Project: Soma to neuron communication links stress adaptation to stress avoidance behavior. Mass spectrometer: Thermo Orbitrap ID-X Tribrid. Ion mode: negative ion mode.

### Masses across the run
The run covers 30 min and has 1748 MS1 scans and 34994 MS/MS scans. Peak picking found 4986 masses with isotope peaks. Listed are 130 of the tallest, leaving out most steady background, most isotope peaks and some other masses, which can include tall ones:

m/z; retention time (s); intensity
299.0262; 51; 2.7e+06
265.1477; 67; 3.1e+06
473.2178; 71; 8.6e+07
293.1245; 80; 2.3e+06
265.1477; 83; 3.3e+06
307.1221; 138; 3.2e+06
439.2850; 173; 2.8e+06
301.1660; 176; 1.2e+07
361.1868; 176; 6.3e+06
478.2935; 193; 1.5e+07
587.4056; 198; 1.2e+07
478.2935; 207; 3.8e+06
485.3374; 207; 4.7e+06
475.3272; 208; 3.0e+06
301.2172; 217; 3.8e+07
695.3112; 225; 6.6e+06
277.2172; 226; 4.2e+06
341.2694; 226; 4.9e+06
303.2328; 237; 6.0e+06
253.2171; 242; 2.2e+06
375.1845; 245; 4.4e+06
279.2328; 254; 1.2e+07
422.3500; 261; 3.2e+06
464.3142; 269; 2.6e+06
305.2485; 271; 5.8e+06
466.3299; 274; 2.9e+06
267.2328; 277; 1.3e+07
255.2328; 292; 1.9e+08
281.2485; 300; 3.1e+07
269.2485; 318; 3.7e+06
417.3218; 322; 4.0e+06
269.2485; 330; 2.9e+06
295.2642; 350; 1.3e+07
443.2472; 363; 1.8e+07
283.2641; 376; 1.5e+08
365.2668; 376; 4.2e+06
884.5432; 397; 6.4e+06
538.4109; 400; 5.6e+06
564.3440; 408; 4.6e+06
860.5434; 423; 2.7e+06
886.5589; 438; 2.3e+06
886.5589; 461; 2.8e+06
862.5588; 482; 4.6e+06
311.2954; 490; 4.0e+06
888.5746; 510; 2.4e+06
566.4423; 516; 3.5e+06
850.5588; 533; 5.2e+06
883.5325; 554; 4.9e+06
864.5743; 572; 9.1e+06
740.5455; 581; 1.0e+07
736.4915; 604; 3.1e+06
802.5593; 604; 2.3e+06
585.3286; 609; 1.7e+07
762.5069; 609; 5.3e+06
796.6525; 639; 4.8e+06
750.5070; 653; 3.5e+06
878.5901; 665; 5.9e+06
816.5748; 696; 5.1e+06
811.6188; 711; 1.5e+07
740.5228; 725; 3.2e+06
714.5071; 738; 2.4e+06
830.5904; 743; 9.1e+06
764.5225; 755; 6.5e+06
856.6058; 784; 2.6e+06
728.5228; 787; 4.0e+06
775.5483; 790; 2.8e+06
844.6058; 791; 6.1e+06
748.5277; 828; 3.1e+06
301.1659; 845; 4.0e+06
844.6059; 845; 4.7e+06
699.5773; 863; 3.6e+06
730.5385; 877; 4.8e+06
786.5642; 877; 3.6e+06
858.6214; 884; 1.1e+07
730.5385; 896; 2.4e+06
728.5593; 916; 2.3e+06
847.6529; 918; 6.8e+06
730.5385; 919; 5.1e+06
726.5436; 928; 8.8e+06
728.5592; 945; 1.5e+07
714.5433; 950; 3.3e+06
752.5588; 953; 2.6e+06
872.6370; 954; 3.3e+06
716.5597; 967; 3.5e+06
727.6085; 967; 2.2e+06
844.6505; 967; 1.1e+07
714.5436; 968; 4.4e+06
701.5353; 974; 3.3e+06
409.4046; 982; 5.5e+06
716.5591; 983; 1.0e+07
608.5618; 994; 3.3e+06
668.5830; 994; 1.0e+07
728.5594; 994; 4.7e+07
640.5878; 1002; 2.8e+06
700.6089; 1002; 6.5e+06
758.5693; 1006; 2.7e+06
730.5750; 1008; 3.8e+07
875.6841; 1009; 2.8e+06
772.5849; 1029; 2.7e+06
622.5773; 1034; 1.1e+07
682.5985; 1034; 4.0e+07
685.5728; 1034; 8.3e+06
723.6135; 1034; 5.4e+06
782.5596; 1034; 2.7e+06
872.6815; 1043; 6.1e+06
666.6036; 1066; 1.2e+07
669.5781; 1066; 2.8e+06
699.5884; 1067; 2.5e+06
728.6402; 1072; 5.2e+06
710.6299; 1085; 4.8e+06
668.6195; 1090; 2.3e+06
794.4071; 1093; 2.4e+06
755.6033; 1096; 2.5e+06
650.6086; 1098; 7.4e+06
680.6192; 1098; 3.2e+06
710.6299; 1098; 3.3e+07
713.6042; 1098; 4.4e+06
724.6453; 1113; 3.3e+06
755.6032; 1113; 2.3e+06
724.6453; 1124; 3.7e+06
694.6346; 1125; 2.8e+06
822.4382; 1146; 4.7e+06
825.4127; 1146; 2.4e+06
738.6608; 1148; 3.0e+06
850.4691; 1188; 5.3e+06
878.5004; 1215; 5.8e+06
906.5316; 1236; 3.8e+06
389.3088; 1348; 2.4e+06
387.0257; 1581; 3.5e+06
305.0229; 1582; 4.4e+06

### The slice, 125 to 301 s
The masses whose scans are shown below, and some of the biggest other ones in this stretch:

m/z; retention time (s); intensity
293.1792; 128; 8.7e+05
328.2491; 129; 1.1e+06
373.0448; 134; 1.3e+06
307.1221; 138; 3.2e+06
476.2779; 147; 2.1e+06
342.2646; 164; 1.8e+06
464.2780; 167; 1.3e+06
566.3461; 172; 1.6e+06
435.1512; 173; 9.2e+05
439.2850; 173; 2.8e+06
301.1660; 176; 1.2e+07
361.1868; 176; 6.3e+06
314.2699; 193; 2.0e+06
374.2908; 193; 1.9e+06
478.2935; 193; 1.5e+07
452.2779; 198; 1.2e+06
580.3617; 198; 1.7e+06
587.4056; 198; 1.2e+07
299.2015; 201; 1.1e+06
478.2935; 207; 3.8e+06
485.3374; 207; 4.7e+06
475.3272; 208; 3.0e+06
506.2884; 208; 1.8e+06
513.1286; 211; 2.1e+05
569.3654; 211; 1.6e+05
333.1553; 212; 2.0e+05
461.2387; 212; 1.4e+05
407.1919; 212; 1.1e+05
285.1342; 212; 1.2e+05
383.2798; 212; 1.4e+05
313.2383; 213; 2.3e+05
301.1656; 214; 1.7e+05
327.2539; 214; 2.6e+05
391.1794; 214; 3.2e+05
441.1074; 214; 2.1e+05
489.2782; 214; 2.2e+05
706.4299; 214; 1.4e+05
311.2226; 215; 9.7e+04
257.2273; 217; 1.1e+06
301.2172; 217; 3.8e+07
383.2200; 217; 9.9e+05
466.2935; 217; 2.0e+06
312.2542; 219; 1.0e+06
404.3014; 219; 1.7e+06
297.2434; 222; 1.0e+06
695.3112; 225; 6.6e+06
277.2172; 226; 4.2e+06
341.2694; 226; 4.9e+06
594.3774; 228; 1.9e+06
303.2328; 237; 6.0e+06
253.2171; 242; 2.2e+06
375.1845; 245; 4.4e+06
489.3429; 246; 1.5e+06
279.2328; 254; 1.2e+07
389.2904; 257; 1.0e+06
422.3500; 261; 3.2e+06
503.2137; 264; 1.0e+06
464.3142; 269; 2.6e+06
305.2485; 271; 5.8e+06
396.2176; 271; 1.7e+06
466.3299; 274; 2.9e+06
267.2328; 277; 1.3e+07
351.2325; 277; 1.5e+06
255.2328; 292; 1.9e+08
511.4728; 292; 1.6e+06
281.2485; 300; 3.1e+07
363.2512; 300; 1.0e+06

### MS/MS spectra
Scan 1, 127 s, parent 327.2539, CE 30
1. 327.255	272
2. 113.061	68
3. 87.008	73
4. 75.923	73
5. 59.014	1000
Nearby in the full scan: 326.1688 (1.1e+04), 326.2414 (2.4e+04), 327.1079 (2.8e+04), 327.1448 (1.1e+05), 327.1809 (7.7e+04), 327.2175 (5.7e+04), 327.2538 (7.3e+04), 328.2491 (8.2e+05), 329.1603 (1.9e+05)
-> Ion formula C19H35O4-; adduct and structure open.
Peaks: 59.014: C2H3O2-; 87.008: C3H3O3-; 113.061: C6H9O2-; 327.255: C19H35O4- precursor

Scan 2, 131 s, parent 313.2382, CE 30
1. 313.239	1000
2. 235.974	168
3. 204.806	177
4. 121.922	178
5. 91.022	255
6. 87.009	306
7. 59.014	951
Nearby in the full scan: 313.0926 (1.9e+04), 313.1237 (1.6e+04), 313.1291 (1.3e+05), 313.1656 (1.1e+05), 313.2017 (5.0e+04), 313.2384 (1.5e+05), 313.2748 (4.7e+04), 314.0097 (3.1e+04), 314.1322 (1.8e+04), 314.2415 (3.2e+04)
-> Best ion formula, uncertain: C18H33O4-. The spectrum may be mixed.
Peaks: 59.014: C2H3O2-; 87.009: C3H3O3-; 313.239: C18H33O4- precursor

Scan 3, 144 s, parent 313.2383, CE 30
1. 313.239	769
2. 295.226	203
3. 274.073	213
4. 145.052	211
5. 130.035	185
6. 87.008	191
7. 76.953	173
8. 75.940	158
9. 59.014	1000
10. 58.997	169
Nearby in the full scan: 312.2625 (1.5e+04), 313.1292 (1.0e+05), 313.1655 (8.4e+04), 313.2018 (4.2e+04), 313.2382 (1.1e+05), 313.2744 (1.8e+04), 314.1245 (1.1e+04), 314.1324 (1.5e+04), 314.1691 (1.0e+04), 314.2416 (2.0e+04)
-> Best ion formula, uncertain: C18H33O4-. The spectrum may be mixed.
Peaks: 59.014: C2H3O2-; 87.008: C3H3O3-; 145.052: C6H9O4-; 313.239: C18H33O4- precursor

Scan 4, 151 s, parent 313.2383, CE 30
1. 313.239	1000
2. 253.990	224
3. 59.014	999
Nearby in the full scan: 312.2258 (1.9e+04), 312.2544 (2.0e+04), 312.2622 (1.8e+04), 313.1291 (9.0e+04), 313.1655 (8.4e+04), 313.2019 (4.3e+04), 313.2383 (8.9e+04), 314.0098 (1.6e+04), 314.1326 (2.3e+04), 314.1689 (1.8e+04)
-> Best ion formula, uncertain: C18H33O4-. The spectrum may be mixed.
Peaks: 59.014: C2H3O2-; 313.239: C18H33O4- precursor

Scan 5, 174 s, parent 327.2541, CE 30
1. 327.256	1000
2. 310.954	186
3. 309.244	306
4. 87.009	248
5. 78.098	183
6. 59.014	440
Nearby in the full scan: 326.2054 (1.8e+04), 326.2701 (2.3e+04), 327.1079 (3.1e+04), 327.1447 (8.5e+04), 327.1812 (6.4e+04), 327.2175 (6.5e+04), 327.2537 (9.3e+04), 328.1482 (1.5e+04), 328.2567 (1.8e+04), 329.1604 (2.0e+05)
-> Ion formula C19H35O4-; adduct and structure open.
Peaks: 59.014: C2H3O2-; 87.009: C3H3O3-; 309.244: C19H33O3-; 327.256: C19H35O4- precursor

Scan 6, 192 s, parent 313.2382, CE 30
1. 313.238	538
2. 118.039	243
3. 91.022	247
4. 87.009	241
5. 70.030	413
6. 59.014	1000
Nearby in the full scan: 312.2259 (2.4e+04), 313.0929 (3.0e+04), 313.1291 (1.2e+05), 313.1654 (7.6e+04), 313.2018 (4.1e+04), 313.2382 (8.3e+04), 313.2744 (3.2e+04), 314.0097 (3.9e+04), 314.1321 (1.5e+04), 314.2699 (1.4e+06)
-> Ion formula C18H33O4-; adduct and structure open.
Peaks: 59.014: C2H3O2-; 87.009: C3H3O3-; 313.238: C18H33O4- precursor

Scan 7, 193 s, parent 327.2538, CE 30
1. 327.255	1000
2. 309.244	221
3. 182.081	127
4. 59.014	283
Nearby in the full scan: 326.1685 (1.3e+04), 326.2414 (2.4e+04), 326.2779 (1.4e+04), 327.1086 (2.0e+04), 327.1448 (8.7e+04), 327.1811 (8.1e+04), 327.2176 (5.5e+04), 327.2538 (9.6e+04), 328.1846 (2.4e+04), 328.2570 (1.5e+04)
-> Ion formula C19H35O4-; adduct and structure open.
Peaks: 59.014: C2H3O2-; 309.244: C19H33O3-; 327.255: C19H35O4- precursor

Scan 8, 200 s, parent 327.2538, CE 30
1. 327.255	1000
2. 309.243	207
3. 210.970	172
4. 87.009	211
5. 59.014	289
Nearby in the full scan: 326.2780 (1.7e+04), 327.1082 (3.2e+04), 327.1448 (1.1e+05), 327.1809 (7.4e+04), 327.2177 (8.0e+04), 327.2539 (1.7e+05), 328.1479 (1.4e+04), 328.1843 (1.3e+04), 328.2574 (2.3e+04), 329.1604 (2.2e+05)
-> Ion formula C19H35O4-; adduct and structure open.
Peaks: 59.014: C2H3O2-; 87.009: C3H3O3-; 309.243: C19H33O3-; 327.255: C19H35O4- precursor

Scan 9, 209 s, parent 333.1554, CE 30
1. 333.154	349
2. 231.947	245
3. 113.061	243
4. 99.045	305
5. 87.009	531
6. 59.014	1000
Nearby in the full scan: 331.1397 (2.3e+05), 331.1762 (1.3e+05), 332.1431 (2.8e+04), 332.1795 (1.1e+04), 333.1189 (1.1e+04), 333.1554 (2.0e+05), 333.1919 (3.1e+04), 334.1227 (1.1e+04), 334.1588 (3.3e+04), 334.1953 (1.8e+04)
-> Best ion formula, uncertain: C15H25O8-.
Peaks: 59.014: C2H3O2-; 87.009: C3H3O3-; 99.045: C5H7O2-; 113.061: C6H9O2-; 333.154: C15H25O8- precursor

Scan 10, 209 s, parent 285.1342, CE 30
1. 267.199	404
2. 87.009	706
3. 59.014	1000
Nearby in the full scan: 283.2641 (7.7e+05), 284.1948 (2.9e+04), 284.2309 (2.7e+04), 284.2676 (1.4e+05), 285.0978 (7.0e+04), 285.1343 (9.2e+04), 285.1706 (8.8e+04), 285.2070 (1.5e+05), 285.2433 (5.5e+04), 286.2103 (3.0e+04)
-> Best ion formula, uncertain: C14H21O6-. The spectrum may be mixed.
Peaks: 59.014: C2H3O2-; 87.009: C3H3O3-

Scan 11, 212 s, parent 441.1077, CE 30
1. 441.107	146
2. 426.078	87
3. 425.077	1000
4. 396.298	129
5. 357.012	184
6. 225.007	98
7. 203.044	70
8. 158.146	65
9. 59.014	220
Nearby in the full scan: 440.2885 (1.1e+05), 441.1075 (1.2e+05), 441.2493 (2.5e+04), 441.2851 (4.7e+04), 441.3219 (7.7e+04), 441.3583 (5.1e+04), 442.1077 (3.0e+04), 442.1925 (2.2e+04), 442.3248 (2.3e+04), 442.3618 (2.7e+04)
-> Best ion formula, uncertain: C20H18ClN6O4-. This scan alone may not settle the call. The spectrum may be mixed.
Chance of each structure for C20H18N6O4 [M+Cl]-: CC(=O)OCCN(CCC#N)c1ccc(N=Nc2ccc([N+](=O)[O-])cc2C#N)cc1 29%; none of these 71%
Peaks: 59.014: C2H3O2-; 225.007: C9H6ClN2O3-; 425.077: C19H14ClN6O4-; 441.107: C20H18ClN6O4- precursor

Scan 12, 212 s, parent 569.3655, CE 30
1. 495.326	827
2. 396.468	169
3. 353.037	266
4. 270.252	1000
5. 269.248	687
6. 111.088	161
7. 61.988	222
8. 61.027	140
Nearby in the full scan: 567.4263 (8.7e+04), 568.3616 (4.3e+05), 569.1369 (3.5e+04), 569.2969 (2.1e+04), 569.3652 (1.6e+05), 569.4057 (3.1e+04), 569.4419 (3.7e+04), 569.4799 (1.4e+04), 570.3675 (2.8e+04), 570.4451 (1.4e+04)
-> Best ion formula, uncertain: C27H55NO9P-. What was isolated is the M+1 isotope of that ion.

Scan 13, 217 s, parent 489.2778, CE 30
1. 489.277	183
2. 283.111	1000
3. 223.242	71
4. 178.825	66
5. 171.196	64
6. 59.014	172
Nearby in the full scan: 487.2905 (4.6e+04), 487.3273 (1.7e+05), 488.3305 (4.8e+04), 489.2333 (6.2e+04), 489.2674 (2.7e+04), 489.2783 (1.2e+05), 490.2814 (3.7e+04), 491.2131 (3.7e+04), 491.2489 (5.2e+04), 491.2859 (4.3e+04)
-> Ion C28H42O5P-, likely [M-H]- of C28H43O5P; structure open. This scan alone may not settle the call.
Peaks: 59.014: C2H3O2-; 283.111: C14H20O4P-; 489.277: C28H42O5P- precursor

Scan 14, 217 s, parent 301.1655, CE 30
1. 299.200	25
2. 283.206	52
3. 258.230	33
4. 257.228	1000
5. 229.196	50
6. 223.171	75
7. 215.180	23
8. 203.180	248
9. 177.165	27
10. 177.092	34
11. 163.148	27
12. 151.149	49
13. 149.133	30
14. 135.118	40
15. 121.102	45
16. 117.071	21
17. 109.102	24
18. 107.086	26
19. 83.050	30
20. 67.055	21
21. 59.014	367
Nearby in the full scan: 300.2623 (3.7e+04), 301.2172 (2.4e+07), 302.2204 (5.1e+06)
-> Ion formula C15H25O6-; adduct and structure open. This scan alone may not settle the call. The spectrum may be mixed.

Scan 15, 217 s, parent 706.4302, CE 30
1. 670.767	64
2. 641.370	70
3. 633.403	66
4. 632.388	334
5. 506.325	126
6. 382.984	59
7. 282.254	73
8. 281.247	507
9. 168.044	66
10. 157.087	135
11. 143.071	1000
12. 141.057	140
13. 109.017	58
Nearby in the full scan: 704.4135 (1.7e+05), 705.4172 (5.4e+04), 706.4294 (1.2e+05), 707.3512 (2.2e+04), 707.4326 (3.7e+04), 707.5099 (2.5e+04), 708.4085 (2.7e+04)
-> Best ion formula, uncertain: C35H65NO11P-.
Peaks: 141.057: C7H9O3-; 143.071: C7H11O3-; 157.087: C8H13O3-; 168.044: C4H11NO4P-; 506.325: C25H49NO7P-

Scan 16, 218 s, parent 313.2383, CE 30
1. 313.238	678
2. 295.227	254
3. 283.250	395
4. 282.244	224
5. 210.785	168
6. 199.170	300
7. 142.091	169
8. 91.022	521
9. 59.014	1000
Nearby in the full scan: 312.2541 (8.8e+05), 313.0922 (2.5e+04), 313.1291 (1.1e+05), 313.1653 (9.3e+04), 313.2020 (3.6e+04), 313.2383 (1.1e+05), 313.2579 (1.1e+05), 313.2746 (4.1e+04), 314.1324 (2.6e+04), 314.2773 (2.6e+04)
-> Ion formula C18H33O4-; adduct and structure open. This scan alone may not settle the call. The spectrum may be mixed.
Peaks: 59.014: C2H3O2-; 199.170: C12H23O2-; 295.227: C18H31O3-; 313.238: C18H33O4- precursor

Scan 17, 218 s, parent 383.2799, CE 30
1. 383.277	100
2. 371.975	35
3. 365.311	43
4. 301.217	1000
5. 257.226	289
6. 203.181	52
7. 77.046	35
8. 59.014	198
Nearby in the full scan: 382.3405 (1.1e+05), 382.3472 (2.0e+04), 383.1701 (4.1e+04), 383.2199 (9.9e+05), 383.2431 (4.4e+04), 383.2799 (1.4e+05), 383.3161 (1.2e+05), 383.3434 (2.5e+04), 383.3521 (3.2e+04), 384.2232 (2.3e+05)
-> Best ion formula, uncertain: C22H39O5-. This scan alone may not settle the call. The spectrum may be mixed.
Peaks: 59.014: C2H3O2-; 203.181: C15H23-; 301.217: C20H29O2-; 383.277: C22H39O5- precursor

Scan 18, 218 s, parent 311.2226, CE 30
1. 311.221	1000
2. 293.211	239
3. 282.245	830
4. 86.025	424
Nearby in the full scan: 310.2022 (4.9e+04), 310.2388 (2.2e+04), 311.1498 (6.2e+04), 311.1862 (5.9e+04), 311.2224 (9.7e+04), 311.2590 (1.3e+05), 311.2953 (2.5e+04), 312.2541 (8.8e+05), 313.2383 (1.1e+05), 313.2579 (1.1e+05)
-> Best ion formula, uncertain: C18H31O4-. The spectrum may be mixed.

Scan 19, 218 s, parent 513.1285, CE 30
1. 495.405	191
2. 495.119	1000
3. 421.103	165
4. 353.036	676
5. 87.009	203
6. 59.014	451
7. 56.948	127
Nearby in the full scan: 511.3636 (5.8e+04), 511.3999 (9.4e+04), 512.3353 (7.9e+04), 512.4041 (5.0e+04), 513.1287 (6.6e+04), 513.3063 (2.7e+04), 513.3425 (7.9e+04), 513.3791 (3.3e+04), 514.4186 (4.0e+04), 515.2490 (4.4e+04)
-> Mass differences fit H2O to 495.119. No formula scored well. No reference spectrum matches. The spectrum may be mixed.

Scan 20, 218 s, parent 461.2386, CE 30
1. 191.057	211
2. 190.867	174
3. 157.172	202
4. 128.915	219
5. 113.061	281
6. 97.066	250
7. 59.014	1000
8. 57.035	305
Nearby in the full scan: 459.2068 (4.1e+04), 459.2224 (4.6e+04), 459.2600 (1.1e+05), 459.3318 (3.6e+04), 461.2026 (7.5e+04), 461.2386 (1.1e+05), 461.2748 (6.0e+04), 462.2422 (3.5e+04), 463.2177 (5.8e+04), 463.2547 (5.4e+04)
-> Best ion formula, uncertain: C22H37O10-. The spectrum may be mixed.
Peaks: 57.035: C3H5O-; 59.014: C2H3O2-; 97.066: C6H9O-; 113.061: C6H9O2-; 191.057: C7H11O6-

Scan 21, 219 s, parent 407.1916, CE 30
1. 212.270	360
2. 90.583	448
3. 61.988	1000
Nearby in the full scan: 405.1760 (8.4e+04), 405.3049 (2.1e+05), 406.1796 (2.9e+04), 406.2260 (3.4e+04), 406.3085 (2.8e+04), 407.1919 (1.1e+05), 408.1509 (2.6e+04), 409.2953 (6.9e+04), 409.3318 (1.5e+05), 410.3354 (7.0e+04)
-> Best ion formula, uncertain: C18H31O10-. This ion alone may not settle the call. Some main peaks are unassigned, so the spectrum may be mixed.

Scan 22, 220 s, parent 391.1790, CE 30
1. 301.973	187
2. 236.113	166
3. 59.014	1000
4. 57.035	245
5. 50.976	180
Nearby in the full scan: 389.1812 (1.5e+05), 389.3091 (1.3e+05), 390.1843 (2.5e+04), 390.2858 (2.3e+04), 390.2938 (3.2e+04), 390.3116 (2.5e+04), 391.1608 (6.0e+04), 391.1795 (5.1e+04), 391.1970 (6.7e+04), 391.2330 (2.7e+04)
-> No formula scored well. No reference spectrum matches. The spectrum may be mixed.

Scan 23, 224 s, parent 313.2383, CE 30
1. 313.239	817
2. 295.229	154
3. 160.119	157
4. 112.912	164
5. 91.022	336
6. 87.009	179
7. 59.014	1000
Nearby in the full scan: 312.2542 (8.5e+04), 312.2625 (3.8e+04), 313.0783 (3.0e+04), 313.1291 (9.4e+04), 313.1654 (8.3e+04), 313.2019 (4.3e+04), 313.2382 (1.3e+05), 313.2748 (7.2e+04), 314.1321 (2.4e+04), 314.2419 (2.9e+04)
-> Best ion formula, uncertain: C18H33O4-. The spectrum may be mixed.
Peaks: 59.014: C2H3O2-; 87.009: C3H3O3-; 295.229: C18H31O3-; 313.239: C18H33O4- precursor

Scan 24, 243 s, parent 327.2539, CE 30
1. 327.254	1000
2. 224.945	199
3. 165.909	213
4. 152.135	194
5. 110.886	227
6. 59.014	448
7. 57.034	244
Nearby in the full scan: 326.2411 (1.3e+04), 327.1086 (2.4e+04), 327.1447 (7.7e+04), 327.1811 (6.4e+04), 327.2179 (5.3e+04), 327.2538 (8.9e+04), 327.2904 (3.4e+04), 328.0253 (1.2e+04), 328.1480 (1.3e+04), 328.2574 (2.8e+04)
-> Ion formula C19H35O4-; adduct and structure open. This scan alone may not settle the call. The spectrum may be mixed.

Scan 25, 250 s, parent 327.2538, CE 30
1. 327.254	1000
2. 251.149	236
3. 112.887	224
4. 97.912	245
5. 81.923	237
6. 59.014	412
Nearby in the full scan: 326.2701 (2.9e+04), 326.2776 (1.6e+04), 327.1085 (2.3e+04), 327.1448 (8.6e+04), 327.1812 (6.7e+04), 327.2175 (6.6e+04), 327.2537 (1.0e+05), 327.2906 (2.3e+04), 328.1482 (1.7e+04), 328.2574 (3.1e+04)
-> Best ion formula, uncertain: C19H35O4-. The spectrum may be mixed.

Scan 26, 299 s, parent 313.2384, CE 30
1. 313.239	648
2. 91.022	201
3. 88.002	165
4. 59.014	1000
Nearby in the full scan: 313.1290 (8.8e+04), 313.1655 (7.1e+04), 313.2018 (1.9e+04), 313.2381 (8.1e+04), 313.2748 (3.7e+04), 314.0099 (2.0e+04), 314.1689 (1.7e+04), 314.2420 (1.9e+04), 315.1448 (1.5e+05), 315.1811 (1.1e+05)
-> Best ion formula, uncertain: C18H33O4-. The spectrum may be mixed.
Peaks: 59.014: C2H3O2-; 313.239: C18H33O4- precursor

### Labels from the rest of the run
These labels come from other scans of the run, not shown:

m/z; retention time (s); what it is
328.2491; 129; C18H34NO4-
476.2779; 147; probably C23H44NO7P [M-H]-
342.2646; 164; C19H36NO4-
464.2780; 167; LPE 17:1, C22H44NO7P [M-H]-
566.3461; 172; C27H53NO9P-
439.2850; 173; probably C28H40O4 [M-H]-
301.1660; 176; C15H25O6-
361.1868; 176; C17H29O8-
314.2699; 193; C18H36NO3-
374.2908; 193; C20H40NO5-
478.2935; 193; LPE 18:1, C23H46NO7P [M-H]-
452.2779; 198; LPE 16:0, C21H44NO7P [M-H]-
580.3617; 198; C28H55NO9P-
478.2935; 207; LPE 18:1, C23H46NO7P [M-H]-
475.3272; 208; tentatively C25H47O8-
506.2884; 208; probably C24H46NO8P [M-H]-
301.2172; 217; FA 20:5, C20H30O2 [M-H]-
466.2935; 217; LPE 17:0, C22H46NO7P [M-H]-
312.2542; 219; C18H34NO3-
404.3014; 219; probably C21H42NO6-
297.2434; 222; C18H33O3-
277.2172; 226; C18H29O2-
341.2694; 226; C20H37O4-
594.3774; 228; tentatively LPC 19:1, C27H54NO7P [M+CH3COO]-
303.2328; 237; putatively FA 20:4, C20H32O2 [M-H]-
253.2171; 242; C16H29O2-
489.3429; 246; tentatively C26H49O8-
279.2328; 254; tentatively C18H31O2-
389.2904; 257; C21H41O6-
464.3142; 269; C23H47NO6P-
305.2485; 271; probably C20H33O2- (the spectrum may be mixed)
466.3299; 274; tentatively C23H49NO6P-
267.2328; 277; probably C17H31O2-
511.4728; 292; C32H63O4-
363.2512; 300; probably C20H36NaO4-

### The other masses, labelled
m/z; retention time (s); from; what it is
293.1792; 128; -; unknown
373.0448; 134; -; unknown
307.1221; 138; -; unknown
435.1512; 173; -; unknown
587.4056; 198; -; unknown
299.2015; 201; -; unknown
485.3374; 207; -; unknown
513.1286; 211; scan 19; unknown
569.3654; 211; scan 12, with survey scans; probably an isotope peak of 568.3616
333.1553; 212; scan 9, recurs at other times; tentatively C15H25O8- (perhaps background, or a peak's tail)
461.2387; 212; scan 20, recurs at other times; tentatively C22H37O10- (the spectrum may be mixed) (perhaps background, or a peak's tail)
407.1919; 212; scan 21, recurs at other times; tentatively C18H31O10- (the spectrum may be mixed) (perhaps background, or a peak's tail)
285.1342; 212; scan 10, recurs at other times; tentatively C14H21O6- (the spectrum may be mixed) (perhaps background, or a peak's tail)
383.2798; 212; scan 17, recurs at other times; tentatively C22H39O5- (the spectrum may be mixed) (perhaps background, or a peak's tail)
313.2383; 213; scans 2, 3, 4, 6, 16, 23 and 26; tentatively C18H33O4- (the spectrum may be mixed)
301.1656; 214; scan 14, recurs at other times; probably C15H25O6- (the spectrum may be mixed) (perhaps background, or a peak's tail)
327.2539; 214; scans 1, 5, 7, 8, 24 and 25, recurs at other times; C19H35O4- (perhaps background, or a peak's tail)
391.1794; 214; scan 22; unknown
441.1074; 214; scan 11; tentatively C20H18ClN6O4- (the spectrum may be mixed)
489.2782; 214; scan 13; probably C28H43O5P [M-H]-
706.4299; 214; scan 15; tentatively C35H65NO11P-
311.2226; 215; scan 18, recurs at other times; tentatively C18H31O4- (the spectrum may be mixed) (perhaps background, or a peak's tail)
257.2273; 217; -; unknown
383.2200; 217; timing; probably [M-H+CH3COONa]- of the molecule that gives 301.2172 (FA 20:5)
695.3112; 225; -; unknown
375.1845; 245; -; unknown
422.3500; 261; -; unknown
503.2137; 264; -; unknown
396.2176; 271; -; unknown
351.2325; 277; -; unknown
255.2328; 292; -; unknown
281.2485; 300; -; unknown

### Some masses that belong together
- At 217 s, 2 masses probably come from one molecule, FA 20:5 (C20H30O2): 301.2172 [M-H]- and 383.2200 [M-H+CH3COONa]-.